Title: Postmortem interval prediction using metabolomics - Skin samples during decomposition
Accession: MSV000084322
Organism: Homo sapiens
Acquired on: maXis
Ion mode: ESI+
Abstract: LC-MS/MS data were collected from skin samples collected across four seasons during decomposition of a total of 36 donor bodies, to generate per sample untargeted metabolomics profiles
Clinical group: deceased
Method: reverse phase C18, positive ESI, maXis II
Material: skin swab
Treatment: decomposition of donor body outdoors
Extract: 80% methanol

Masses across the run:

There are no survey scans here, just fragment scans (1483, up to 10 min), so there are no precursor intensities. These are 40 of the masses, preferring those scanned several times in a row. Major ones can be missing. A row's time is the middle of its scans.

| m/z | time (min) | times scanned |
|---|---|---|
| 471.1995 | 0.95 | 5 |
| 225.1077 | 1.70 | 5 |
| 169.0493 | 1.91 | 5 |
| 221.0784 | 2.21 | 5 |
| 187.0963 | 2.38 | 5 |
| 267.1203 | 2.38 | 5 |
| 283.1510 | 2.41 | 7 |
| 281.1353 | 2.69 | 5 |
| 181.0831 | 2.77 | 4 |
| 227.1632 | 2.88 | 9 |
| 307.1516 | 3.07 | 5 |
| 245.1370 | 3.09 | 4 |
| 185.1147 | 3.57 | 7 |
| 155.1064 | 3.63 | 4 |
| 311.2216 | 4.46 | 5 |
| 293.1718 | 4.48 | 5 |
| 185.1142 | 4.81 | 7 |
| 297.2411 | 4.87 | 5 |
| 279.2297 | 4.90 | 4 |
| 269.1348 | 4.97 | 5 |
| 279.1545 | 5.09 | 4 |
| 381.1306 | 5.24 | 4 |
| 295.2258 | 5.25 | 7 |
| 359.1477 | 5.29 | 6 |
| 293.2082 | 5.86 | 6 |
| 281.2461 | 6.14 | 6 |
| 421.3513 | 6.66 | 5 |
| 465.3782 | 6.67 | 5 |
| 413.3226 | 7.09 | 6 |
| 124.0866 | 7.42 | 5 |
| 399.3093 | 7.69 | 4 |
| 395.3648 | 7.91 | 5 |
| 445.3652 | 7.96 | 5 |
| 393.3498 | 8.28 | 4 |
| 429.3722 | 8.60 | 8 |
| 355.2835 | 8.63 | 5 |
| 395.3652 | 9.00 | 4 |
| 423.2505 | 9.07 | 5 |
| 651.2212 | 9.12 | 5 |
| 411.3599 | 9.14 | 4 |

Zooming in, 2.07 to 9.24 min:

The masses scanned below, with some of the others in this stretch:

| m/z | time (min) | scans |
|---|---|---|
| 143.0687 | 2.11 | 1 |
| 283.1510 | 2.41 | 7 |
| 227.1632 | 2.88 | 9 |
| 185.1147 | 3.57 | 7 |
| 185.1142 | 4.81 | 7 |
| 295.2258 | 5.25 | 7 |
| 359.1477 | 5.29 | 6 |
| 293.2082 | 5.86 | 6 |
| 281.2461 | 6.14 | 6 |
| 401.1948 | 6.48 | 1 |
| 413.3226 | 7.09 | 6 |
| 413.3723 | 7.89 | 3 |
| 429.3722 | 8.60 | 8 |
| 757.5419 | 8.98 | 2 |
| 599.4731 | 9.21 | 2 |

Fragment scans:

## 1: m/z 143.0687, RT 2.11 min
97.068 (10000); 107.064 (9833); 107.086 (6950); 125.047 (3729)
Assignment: Composition C7H11O3+; not identified further. A better scan would help confirm this.

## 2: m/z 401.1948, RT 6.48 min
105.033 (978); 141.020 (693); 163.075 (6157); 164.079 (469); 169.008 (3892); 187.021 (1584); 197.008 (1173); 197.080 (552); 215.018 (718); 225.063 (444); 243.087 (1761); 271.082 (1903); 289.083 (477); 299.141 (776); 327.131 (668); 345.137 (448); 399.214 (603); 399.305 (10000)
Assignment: Ion formula probably C23H29O6+. A better scan would help confirm this. Some main peaks are unassigned, so the spectrum may be mixed.

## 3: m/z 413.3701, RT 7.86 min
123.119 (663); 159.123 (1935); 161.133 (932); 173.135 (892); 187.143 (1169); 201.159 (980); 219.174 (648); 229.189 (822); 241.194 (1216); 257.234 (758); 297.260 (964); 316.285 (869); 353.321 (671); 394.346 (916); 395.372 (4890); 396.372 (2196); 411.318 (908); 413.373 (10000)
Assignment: Low-mass fragments fit 161.133 C12H17+, 123.119 C9H15+.

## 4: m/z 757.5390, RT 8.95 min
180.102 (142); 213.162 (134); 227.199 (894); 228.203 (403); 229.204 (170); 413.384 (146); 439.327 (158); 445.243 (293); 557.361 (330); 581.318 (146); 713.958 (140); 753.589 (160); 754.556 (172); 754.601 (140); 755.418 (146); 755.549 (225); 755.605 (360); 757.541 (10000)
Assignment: Ion formula probably C40H78NaO11+. Another ion of the same compound would help confirm this.

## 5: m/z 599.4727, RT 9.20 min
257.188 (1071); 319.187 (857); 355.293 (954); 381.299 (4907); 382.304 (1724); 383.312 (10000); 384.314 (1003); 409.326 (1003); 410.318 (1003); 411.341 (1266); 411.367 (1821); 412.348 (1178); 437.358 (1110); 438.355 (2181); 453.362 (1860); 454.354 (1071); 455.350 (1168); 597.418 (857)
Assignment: Ion formula probably C38H63O5+. A better scan would help confirm this.
Annotated peaks:
455.350: C30H47O3+ (loss of C8H16O2)
453.362: C27H49O5+ (loss of C11H14)
411.367: C29H47O+ (loss of C9H16O4)
383.312: C23H43O4+
381.299: C23H41O4+
319.187: C19H27O4+
257.188: C18H25O+
Candidates for C38H62O5 [M+H]+, with the chance of each:
0.10 CCC(CCC(C)C1CCC2C3C(=O)C=C4CC(OC(=O)CCCCCCCC(=O)O)CCC4(C)C3CCC12C)C(C)C (in silico)
0.90 something else

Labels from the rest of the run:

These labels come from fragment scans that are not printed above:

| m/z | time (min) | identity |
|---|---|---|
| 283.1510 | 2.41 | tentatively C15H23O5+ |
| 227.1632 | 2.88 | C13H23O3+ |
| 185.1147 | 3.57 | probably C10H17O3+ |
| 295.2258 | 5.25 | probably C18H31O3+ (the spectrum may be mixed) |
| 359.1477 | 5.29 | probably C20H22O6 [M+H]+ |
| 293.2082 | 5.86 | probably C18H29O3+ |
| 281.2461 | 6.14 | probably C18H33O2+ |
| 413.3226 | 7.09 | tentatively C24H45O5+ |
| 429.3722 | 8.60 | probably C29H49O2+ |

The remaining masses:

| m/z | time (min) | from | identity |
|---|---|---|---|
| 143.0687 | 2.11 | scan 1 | probably C7H11O3+ |
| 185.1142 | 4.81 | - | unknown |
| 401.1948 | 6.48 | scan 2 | tentatively C23H29O6+ (the spectrum may be mixed) |
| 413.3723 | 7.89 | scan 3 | unknown |
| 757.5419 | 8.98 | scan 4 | tentatively C40H78NaO11+ |
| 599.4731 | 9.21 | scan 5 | tentatively C38H63O5+ |